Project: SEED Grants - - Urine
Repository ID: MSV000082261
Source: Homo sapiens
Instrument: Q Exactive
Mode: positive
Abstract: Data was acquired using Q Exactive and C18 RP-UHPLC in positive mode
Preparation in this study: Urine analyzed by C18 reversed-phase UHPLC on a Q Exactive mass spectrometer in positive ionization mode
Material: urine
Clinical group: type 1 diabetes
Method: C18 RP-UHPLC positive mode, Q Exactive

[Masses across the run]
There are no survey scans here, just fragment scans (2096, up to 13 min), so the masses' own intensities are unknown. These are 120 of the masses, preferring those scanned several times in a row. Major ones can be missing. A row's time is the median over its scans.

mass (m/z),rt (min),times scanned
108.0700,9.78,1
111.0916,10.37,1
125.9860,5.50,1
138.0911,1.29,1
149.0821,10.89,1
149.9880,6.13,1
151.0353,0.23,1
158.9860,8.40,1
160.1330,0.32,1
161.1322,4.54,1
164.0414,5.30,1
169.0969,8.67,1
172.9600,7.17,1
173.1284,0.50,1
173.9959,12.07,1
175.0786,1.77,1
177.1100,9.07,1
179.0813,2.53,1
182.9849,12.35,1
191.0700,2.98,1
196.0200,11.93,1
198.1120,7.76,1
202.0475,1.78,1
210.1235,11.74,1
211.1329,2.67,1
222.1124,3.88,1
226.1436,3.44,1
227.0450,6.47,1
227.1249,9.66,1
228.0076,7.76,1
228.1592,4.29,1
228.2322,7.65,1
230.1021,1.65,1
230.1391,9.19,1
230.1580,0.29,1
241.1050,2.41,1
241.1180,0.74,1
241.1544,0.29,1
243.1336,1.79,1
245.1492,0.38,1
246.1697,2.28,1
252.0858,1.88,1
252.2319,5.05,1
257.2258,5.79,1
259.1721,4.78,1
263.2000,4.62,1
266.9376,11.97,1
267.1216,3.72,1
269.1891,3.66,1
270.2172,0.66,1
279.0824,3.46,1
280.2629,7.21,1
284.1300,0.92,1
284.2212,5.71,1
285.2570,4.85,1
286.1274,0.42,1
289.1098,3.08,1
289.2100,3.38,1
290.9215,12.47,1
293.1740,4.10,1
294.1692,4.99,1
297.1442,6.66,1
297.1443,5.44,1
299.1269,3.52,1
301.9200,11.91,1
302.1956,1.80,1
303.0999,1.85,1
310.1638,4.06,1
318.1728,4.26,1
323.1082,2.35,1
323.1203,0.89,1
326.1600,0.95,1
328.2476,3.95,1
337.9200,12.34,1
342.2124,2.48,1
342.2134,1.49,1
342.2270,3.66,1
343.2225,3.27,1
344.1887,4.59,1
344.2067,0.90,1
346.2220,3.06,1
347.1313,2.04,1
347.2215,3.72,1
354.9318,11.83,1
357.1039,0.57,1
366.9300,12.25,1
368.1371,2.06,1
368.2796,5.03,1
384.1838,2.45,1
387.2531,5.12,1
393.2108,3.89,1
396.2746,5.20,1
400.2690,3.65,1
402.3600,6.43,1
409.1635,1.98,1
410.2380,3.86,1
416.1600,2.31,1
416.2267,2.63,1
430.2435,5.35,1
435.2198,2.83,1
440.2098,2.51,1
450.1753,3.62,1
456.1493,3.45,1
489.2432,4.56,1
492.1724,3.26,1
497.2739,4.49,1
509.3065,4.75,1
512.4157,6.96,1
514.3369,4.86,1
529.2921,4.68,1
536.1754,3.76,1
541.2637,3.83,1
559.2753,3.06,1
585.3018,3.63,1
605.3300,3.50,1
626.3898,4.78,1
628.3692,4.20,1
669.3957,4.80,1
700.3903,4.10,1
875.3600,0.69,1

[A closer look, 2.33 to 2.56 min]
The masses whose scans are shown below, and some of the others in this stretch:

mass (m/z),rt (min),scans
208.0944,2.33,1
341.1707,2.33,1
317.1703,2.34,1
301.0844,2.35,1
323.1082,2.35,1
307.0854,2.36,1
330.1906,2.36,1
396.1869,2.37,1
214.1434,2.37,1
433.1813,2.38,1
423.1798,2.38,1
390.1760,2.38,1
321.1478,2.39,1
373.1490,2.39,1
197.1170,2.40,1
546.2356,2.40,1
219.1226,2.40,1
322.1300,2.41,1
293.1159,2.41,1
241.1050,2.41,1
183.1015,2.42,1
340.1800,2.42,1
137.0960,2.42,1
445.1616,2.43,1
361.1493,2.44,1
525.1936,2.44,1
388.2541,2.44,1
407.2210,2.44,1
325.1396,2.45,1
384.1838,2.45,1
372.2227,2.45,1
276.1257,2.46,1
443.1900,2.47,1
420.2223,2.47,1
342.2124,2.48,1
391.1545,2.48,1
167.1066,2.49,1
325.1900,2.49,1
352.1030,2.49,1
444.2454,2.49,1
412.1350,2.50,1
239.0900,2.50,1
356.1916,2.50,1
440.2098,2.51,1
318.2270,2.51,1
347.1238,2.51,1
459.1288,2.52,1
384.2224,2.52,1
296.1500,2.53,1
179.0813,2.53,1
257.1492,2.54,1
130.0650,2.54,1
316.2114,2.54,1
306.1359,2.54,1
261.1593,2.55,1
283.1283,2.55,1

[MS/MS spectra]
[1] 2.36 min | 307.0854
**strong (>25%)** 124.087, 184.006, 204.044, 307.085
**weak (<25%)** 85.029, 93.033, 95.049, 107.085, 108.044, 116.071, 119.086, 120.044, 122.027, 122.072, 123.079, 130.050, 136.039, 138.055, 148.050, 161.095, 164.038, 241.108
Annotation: Likely Cc1cc(C)nc(NS(=O)(=O)c2ccc(NC=O)cc2)n1 (C13H14N4O3S, [M+H]+).
Peak assignments: 307.085 precursor; 241.108 C13H13N4O+ loss of H2O2S; 204.044 C6H10N3O3S+; 184.006 C7H6NO3S+ from *S(=O)(=O)c1ccc(NC=O)cc1; 164.038 C5H10NO3S+; 161.095 C11H13O+; 148.050 C7H6N3O+; 138.055 C7H8NO2+; 136.039 C7H6NO2+; 130.050 C5H8NO3+; 124.087 C6H10N3+ from *Nc1nc(C)cc(C)n1; 123.079 C6H9N3+•; 122.072 C6H8N3+ from *Nc1nc(C)cc(C)n1; 122.027 C3H8NO2S+; 120.044 C7H6NO+ from *c1ccc(NC=O)cc1; 119.086 C9H11+; 116.071 C5H10NO2+; 108.044 C6H6NO+; 107.085 C8H11+; 95.049 C6H7O+; 93.033 C6H5O+; 85.029 C4H5O2+
Candidates for C13H14N4O3S [M+H]+, with the chance of each: Cc1cc(C)nc(NS(=O)(=O)c2ccc(NC=O)cc2)n1 (70%); none of these (30%)

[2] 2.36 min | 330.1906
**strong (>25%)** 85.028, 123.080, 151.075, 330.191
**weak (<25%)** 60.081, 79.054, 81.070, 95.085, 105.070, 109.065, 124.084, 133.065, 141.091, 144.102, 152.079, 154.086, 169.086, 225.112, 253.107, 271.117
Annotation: CAR 9:2;O2, C16H27NO6, [M+H]+; acylcarnitine by its class-specific fragments.
Peak assignments: 330.191 precursor; 253.107 C13H17O5+; 225.112 C12H17O4+; 169.086 C9H13O3+; 154.086 C8H12NO2+; 151.075 C9H11O2+; 144.102 C7H14NO2+; 133.065 C9H9O+; 123.080 C8H11O+; 105.070 C8H9+; 95.085 C7H11+; 85.028 C4H5O2+; 81.070 C6H9+; 60.081 C3H10N+

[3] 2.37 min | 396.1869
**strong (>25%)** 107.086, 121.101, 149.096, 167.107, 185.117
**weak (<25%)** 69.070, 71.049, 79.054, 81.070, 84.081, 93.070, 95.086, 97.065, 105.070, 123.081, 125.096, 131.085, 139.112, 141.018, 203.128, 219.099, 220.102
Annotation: Likely formula C16H26O10 ([M+NH4]+, ion C16H30NO10+).
Peak assignments: 203.128 C10H19O4+; 185.117 C10H17O3+; 167.107 C10H15O2+; 149.096 C10H13O+; 141.018 C6H5O4+; 139.112 C9H15O+; 131.085 C10H11+; 125.096 C8H13O+; 123.081 C8H11O+; 121.101 C9H13+; 107.086 C8H11+; 105.070 C8H9+; 97.065 C6H9O+; 95.086 C7H11+; 93.070 C7H9+; 81.070 C6H9+; 79.054 C6H7+; 71.049 C4H7O+; 69.070 C5H9+

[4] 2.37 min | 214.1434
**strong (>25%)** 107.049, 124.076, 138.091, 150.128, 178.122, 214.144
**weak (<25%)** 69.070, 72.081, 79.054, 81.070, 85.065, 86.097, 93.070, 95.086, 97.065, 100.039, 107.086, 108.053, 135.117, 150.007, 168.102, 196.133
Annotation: Composition C11H20NO3+; not identified further.
Peak assignments: 214.144 precursor; 196.133 C11H18NO2+ loss of H2O; 178.122 C11H16NO+ loss of 2 H2O; 168.102 C9H14NO2+ loss of C2H6O; 150.128 C10H16N+ loss of CH2O2 + H2O; 138.091 C8H12NO+ loss of C3H8O2; 135.117 C10H15+ loss of CH5NO3; 124.076 C7H10NO+ loss of C4H10O2; 107.086 C8H11+; 107.049 C7H7O+; 100.039 C4H6NO2+; 97.065 C6H9O+; 95.086 C7H11+; 93.070 C7H9+; 86.097 C5H12N+; 85.065 C5H9O+; 81.070 C6H9+; 79.054 C6H7+; 72.081 C4H10N+; 69.070 C5H9+

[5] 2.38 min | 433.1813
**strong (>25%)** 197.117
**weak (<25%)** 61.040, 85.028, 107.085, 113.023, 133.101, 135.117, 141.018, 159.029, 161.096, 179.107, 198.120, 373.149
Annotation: Ion formula probably C18H29N2O10+. This ion alone may not settle the call.
Peak assignments: 197.117 C11H17O3+; 179.107 C11H15O2+; 161.096 C11H13O+; 141.018 C6H5O4+; 135.117 C10H15+

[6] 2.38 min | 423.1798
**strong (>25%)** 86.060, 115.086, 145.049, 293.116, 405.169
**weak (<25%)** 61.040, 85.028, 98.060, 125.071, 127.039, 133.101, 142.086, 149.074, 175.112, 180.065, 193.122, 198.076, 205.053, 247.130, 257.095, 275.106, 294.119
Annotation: [M+H]+ of C17H30N2O8S; best candidate, uncertain: CC(C)(CO)C(O)C(=O)NCCC(=O)NCCSC(=O)CC(O)CCC(=O)O.
Peak assignments: 405.169 C17H29N2O7S+ loss of H2O; 293.116 C11H21N2O5S+; 275.106 C11H19N2O4S+; 257.095 C11H17N2O3S+; 205.053 C8H13O4S+; 198.076 C9H12NO4+; 193.122 C12H17O2+; 180.065 C9H10NO3+; 149.074 C5H13N2OS+; 145.049 C6H9O4+; 142.086 C7H12NO2+; 133.101 C10H13+; 127.039 C6H7O3+; 125.071 C6H9N2O+; 115.086 C5H11N2O+; 98.060 C5H8NO+; 86.060 C4H8NO+; 85.028 C4H5O2+
Candidates for C17H30N2O8S [M+H]+, with the chance of each: CC(C)(CO)C(O)C(=O)NCCC(=O)NCCSC(=O)CC(O)CCC(=O)O (66%); none of these (34%)

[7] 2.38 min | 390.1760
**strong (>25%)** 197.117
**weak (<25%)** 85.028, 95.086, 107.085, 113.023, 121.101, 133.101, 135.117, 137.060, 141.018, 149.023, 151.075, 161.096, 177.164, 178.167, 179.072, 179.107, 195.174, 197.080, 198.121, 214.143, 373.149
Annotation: Likely formula C17H24O9 ([M+NH4]+, ion C17H28NO9+).
Peak assignments: 373.149 C17H25O9+ loss of NH3; 197.117 C11H17O3+; 197.080 C10H13O4+; 179.107 C11H15O2+; 177.164 C13H21+; 161.096 C11H13O+; 151.075 C9H11O2+; 149.023 C8H5O3+; 141.018 C6H5O4+; 135.117 C10H15+; 121.101 C9H13+; 107.085 C8H11+; 95.086 C7H11+; 85.028 C4H5O2+

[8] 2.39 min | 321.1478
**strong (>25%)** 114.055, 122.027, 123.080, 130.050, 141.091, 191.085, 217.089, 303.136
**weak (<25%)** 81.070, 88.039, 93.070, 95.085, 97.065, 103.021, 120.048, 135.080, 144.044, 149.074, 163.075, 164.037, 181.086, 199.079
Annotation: Ion formula probably C13H25N2O5S+.
Peak assignments: 303.136 C13H23N2O4S+ loss of H2O; 217.089 C10H17O3S+; 199.079 C10H15O2S+; 191.085 C7H15N2O2S+; 181.086 C10H13O3+; 164.037 C5H10NO3S+; 163.075 C10H11O2+; 149.074 C5H13N2OS+; 144.044 C9H6NO+; 141.091 C8H13O2+; 135.080 C9H11O+; 130.050 C5H8NO3+; 123.080 C8H11O+; 122.027 C3H8NO2S+; 120.048 C4H10NOS+; 114.055 C5H8NO2+; 103.021 C4H7OS+; 97.065 C6H9O+; 95.085 C7H11+; 93.070 C7H9+; 88.039 C3H6NO2+; 81.070 C6H9+

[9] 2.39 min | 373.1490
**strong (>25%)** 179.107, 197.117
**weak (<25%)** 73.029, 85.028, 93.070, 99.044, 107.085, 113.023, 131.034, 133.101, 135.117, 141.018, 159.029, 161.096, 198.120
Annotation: Appears at about the same time as scan 7, and the two masses fit one molecule, C17H24O9, as [M+NH4]+ there and [M+H]+ here. That would make the ion C17H25O9+.
Peak assignments: 197.117 C11H17O3+; 179.107 C11H15O2+; 161.096 C11H13O+; 141.018 C6H5O4+; 135.117 C10H15+; 133.101 C10H13+; 107.085 C8H11+; 99.044 C5H7O2+; 85.028 C4H5O2+
Candidates for C17H24O9 [M+H]+, with the chance of each: CC1(C)CC(OC2OC(C(=O)O)C(O)C(O)C2O)CC2(C)OC(=O)C=C12 (in silico) (18%); none of these (82%)

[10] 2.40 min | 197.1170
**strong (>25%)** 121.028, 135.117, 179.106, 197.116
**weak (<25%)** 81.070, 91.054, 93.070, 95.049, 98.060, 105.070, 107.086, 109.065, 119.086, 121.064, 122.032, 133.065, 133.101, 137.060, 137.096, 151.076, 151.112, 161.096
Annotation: Composition C11H17O3+; not identified further. This ion alone may not settle the call.
Peak assignments: 197.116 precursor; 179.106 C11H15O2+ loss of H2O; 161.096 C11H13O+ loss of 2 H2O; 151.112 C10H15O+ loss of CH2O2; 151.076 C9H11O2+ loss of C2H6O; 137.060 C8H9O2+ loss of C3H8O; 135.117 C10H15+ loss of CH2O3; 133.101 C10H13+ loss of CH2O2 + H2O; 107.086 C8H11+ loss of C3H6O3; 105.070 C8H9+ loss of C3H8O3; 93.070 C7H9+

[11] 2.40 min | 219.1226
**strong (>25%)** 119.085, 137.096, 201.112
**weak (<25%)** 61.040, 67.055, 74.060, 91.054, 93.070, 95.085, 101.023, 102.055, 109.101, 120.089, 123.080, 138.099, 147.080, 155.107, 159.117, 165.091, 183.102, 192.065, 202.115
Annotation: Likely formula C10H18O5 ([M+H]+, ion C10H19O5+). Likely class: Hydroxy acids and derivatives.
Peak assignments: 201.112 C10H17O4+ loss of H2O; 183.102 C10H15O3+ loss of 2 H2O; 165.091 C10H13O2+ loss of 3 H2O; 155.107 C9H15O2+ loss of CH2O2 + H2O; 147.080 C10H11O+; 137.096 C9H13O+; 119.085 C9H11+; 109.101 C8H13+; 101.023 C4H5O3+; 95.085 C7H11+; 93.070 C7H9+; 91.054 C7H7+; 67.055 C5H7+

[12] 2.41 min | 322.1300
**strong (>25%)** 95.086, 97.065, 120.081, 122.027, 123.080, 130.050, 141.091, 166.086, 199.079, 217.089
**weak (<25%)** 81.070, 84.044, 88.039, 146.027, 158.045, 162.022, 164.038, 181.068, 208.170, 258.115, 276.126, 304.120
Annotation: Likely formula C13H23NO6S ([M+H]+, ion C13H24NO6S+).
Peak assignments: 304.120 C13H22NO5S+ loss of H2O; 276.126 C12H22NO4S+ loss of CH2O2; 258.115 C12H20NO3S+ loss of CH2O2 + H2O; 217.089 C10H17O3S+; 199.079 C10H15O2S+; 181.068 C10H13OS+; 166.086 C9H12NO2+; 164.038 C5H10NO3S+; 162.022 C5H8NO3S+; 158.045 C6H8NO4+; 146.027 C5H8NO2S+; 141.091 C8H13O2+; 130.050 C5H8NO3+; 123.080 C8H11O+; 122.027 C3H8NO2S+; 120.081 C8H10N+; 97.065 C6H9O+; 95.086 C7H11+; 88.039 C3H6NO2+; 84.044 C4H6NO+; 81.070 C6H9+

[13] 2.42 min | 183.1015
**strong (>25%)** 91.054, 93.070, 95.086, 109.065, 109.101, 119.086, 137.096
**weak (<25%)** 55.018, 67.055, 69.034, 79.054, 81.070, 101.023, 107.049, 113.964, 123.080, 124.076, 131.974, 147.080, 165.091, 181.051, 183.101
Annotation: Elutes with scan 11, and together they fit one molecule, C10H18O5, as [M+H]+ there and [M+H-2H2O]+ here. The ion is then C10H15O3+.
Peak assignments: 183.101 precursor; 165.091 C10H13O2+ loss of H2O; 147.080 C10H11O+ loss of 2 H2O; 137.096 C9H13O+ loss of CH2O2; 123.080 C8H11O+ loss of C2H4O2; 119.086 C9H11+ loss of CH2O2 + H2O; 109.101 C8H13+ loss of C2H2O3; 109.065 C7H9O+ loss of C3H6O2; 107.049 C7H7O+ loss of C3H8O2; 101.023 C4H5O3+ loss of C6H10; 95.086 C7H11+ loss of C3H4O3; 93.070 C7H9+ loss of C3H6O3; 91.054 C7H7+ loss of C3H8O3; 81.070 C6H9+; 79.054 C6H7+; 69.034 C4H5O+; 67.055 C5H7+; 55.018 C3H3O+

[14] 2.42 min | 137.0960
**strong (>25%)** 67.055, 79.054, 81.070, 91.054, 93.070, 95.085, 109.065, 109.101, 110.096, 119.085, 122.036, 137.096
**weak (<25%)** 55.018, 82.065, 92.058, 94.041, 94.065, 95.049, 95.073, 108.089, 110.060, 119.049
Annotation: Composition C9H13O+; not identified further.
Peak assignments: 137.096 precursor; 119.085 C9H11+ loss of H2O; 109.101 C8H13+ loss of CO; 109.065 C7H9O+ loss of C2H4; 95.085 C7H11+ loss of C2H2O; 95.049 C6H7O+ loss of C3H6; 93.070 C7H9+ loss of C2H4O; 91.054 C7H7+ loss of C2H6O; 81.070 C6H9+ loss of C3H4O; 79.054 C6H7+ loss of C3H6O; 67.055 C5H7+ loss of C4H6O; 55.018 C3H3O+ loss of C6H10

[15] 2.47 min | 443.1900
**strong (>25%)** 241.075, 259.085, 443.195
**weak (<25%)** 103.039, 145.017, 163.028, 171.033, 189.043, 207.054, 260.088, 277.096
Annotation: Ion formula probably C20H28N4NaO6+. This ion alone may not settle the call.
Peak assignments: 443.195 precursor; 277.096 C15H14N2NaO2+; 259.085 C14H13NO4+•; 103.039 C4H7O3+

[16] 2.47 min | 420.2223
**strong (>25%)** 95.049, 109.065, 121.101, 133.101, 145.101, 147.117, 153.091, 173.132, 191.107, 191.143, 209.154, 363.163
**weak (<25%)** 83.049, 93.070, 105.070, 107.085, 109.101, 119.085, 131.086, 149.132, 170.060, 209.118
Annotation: Composition C19H34NO9+; not identified further.
Peak assignments: 209.154 C13H21O2+; 191.143 C13H19O+; 191.107 C12H15O2+; 173.132 C13H17+; 170.060 C11H8NO+; 153.091 C9H13O2+; 149.132 C11H17+; 147.117 C11H15+; 145.101 C11H13+; 133.101 C10H13+; 131.086 C10H11+; 121.101 C9H13+; 119.085 C9H11+; 109.101 C8H13+; 109.065 C7H9O+; 107.085 C8H11+; 105.070 C8H9+; 95.049 C6H7O+; 93.070 C7H9+; 83.049 C5H7O+

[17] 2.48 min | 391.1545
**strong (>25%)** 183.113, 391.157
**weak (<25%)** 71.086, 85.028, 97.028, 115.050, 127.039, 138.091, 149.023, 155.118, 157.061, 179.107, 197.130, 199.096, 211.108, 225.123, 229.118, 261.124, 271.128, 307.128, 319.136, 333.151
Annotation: Fragments with one fitting formula: 157.061 C6H9N2O3+, 155.118 C8H15N2O+, 138.091 C8H12NO+, 127.039 C6H7O3+, 115.050 C4H7N2O2+, 97.028 C5H5O2+, 85.028 C4H5O2+, 71.086 C5H11+.

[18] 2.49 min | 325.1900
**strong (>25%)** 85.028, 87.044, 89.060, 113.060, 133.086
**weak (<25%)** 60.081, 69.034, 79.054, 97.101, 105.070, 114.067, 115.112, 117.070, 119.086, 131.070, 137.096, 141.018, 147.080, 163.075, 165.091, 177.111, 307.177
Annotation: Tentative formulas, best first: C12H29N4O4S+ 0.61. Top candidate: [M+H]+ of C12H28N4O4S. Under C12H29N4O4S+: peaks explained: 177.111 C8H17O4+, 165.091 C10H13O2+, 163.075 C10H11O2+, 147.080 C10H11O+, 141.018 C6H5O4+, 137.096 C9H13O+, 133.086 C6H13O3+, 131.070 C6H11O3+, 119.086 C9H11+, 117.070 C9H9+, 115.112 C7H15O+, 114.067 C4H8N3O+, 113.060 C6H9O2+, 105.070 C8H9+, 97.101 C7H13+, 89.060 C4H9O2+, 87.044 C4H7O2+, 85.028 C4H5O2+, 79.054 C6H7+, 69.034 C4H5O+, 60.081 C3H10N+.

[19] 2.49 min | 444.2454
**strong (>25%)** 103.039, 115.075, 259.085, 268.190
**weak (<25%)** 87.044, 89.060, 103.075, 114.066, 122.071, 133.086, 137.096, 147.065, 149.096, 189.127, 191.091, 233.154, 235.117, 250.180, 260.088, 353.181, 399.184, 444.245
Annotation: Ion formula probably C18H38NO11+.
Peak assignments: 444.245 precursor; 399.184 C16H31O11+ loss of C2H7N; 353.181 C15H29O9+ loss of C3H9NO2; 268.190 C15H26NO3+; 250.180 C15H24NO2+; 235.117 C10H19O6+; 233.154 C15H21O2+; 191.091 C8H15O5+; 189.127 C13H17O+; 149.096 C10H13O+; 147.065 C6H11O4+; 137.096 C9H13O+; 133.086 C6H13O3+; 115.075 C6H11O2+; 103.075 C5H11O2+; 103.039 C4H7O3+; 89.060 C4H9O2+; 87.044 C4H7O2+

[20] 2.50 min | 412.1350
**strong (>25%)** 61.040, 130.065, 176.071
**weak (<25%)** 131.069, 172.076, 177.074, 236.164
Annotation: Tentative formulas, best first: C17H22N3O9+ 0.87. Top candidate: [M+H]+ of C17H21N3O9. Under C17H22N3O9+: assigned ions: 176.071 C10H10NO2+, 130.065 C9H8N+.

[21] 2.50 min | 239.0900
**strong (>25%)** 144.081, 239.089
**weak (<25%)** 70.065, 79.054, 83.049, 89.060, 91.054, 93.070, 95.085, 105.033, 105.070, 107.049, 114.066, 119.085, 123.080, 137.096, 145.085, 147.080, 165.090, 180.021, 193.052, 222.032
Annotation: Ion formula probably C10H16NaO5+. This scan alone may not settle the call.

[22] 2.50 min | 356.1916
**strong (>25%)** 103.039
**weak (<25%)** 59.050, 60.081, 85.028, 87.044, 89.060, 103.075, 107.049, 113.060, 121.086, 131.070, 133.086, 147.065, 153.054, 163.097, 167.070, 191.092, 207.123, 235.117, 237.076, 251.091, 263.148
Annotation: Likely magnesium adduct ion: MgC16H30NO6+.

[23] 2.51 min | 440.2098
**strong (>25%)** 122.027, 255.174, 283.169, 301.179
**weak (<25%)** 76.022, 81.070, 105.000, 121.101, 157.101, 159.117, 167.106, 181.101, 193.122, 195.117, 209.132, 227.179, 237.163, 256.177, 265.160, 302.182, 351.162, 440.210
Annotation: Ion formula probably C16H35NNaO11+. This ion alone may not settle the call. Some main peaks are unassigned, so the spectrum may be mixed.

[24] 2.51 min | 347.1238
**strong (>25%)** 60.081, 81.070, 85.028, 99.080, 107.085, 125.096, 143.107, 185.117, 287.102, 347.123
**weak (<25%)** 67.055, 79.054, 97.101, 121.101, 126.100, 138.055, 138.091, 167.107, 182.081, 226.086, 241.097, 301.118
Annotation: Neutral losses: CH2O2 to 301.118, C2H4O2 to 287.102. Tentative formulas, best first: C17H19N2O6+ 0.90. Top candidate: [M+H]+ of C17H18N2O6. Under C17H19N2O6+: fragment formulas: 301.118 C16H17N2O4+, 287.102 C15H15N2O4+, 241.097 C14H13N2O2+, 226.086 C14H12NO2+, 182.081 C9H12NO3+, 167.107 C10H15O2+, 138.091 C8H12NO+, 138.055 C7H8NO2+, 125.096 C8H13O+, 121.101 C9H13+, 107.085 C8H11+, 99.080 C6H11O+, 97.101 C7H13+, 85.028 C4H5O2+, 81.070 C6H9+, 79.054 C6H7+, 67.055 C5H7+, 60.081 C3H10N+.

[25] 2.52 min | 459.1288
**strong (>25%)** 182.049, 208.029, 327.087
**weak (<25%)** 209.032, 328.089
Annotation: Likely CSc1nc(NC(=O)NC(C(=O)O)C(C)O)c2ncn(C3OC(CO)C(O)C3O)c2n1 (C16H22N6O8S, [M+H]+).
Peak assignments: 327.087 C11H15N6O4S+ from *n1cnc2c(NC(=O)NC(C(=O)O)C(C)O)nc(SC)nc21; 208.029 C7H6N5OS+; 182.049 C6H8N5S+
Candidates for C16H22N6O8S [M+H]+, with the chance of each: CSc1nc(NC(=O)NC(C(=O)O)C(C)O)c2ncn(C3OC(CO)C(O)C3O)c2n1 (74%); none of these (26%)

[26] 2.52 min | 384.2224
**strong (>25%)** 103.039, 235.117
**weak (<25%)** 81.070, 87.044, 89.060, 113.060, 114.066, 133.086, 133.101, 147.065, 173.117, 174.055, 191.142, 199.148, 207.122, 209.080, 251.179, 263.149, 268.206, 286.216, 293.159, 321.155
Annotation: Ion formula probably C16H34NO9+.
Peak assignments: 321.155 C14H25O8+; 293.159 C13H25O7+ loss of C3H9NO2; 263.149 C12H23O6+; 235.117 C10H19O6+; 209.080 C11H13O4+; 207.122 C9H19O5+; 199.148 C15H19+; 191.142 C13H19O+; 174.055 C10H8NO2+; 173.117 C9H17O3+; 147.065 C6H11O4+; 133.101 C10H13+; 133.086 C6H13O3+; 113.060 C6H9O2+; 103.039 C4H7O3+; 89.060 C4H9O2+; 87.044 C4H7O2+; 81.070 C6H9+
Candidates for C16H30O9 [M+NH4]+, with the chance of each: CCOC(=O)COCCOCCOCCOCCOCC(=O)OCC (22%); CC(C)(C)OC(=O)COCCOCCOCCOCCOCC(=O)O (8%); none of these (70%)

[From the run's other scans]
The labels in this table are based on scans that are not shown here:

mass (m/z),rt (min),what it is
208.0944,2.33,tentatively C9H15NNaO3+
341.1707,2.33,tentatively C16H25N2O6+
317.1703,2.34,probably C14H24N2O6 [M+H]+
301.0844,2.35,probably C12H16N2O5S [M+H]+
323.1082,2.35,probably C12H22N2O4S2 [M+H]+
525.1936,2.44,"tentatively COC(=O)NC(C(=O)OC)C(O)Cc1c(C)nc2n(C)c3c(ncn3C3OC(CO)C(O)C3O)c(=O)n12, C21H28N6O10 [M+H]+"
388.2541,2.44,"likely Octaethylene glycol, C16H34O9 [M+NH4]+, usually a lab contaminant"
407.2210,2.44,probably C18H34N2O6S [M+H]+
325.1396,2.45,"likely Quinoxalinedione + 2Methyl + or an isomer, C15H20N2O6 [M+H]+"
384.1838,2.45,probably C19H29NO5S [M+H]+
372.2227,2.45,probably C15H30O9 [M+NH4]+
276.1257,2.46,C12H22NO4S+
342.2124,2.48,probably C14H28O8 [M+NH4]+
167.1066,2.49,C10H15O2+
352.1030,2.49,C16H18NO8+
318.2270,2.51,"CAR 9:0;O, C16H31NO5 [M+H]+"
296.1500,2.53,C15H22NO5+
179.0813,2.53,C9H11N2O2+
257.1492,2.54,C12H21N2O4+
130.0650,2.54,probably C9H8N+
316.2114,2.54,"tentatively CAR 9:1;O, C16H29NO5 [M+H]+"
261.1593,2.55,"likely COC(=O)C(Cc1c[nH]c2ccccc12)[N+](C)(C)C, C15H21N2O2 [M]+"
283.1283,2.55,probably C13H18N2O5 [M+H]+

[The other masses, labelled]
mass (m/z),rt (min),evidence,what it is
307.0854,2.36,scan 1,"likely Cc1cc(C)nc(NS(=O)(=O)c2ccc(NC=O)cc2)n1, C13H14N4O3S [M+H]+"
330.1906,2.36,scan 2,"CAR 9:2;O2, C16H27NO6 [M+H]+"
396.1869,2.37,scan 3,probably C16H26O10 [M+NH4]+
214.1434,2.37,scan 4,C11H20NO3+
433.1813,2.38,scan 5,tentatively C18H29N2O10+
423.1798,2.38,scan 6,"tentatively CC(C)(CO)C(O)C(=O)NCCC(=O)NCCSC(=O)CC(O)CCC(=O)O, C17H30N2O8S [M+H]+"
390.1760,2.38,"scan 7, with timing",probably [M+NH4]+ of the molecule that gives 373.1490 (C17H24O9)
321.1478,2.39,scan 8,tentatively C13H25N2O5S+
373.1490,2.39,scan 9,probably C17H24O9 [M+H]+
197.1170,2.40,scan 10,probably C11H17O3+
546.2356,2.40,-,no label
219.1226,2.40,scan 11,probably C10H18O5 [M+H]+
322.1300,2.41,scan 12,probably C13H23NO6S [M+H]+
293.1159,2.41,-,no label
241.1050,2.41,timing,probably [M+Na]+ of the molecule that gives 219.1226 (C10H18O5)
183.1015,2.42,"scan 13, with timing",probably [M+H-2H2O]+ of the molecule that gives 219.1226 (C10H18O5)
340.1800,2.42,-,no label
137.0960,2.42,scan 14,C9H13O+
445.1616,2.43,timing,probably [M+Na]+ of the molecule that gives 423.1798 (C17H30N2O8S)
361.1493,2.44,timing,probably [M+H-H2O]+ of the molecule that gives 396.1869 (C16H26O10)
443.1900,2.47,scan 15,tentatively C20H28N4NaO6+
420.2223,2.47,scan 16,C19H34NO9+
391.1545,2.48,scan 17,no label
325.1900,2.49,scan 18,no label
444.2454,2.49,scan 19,tentatively C18H38NO11+
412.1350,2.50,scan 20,no label
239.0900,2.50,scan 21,tentatively C10H16NaO5+
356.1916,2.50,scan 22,probably a magnesium adduct ion
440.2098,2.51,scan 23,tentatively C16H35NNaO11+ (the spectrum may be mixed)
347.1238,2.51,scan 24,no label
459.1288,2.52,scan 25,"likely CSc1nc(NC(=O)NC(C(=O)O)C(C)O)c2ncn(C3OC(CO)C(O)C3O)c2n1, C16H22N6O8S [M+H]+"
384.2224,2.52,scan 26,tentatively C16H34NO9+
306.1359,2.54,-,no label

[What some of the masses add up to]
- At 2.37 min, 2 masses probably come from one molecule, C16H26O10: 396.1869 [M+NH4]+ and 361.1493 [M+H-H2O]+.
- At 2.38 min, 2 masses probably come from one molecule, tentatively CC(C)(CO)C(O)C(=O)NCCC(=O)NCCSC(=O)CC(O)CCC(=O)O (C17H30N2O8S): 423.1798 [M+H]+ and 445.1616 [M+Na]+.
- At 2.39 min, 2 masses probably come from one molecule, C17H24O9: 373.1490 [M+H]+ and 390.1760 [M+NH4]+.
- At 2.40 min, 3 masses probably come from one molecule, C10H18O5: 219.1226 [M+H]+, 241.1050 [M+Na]+ and 183.1015 [M+H-2H2O]+.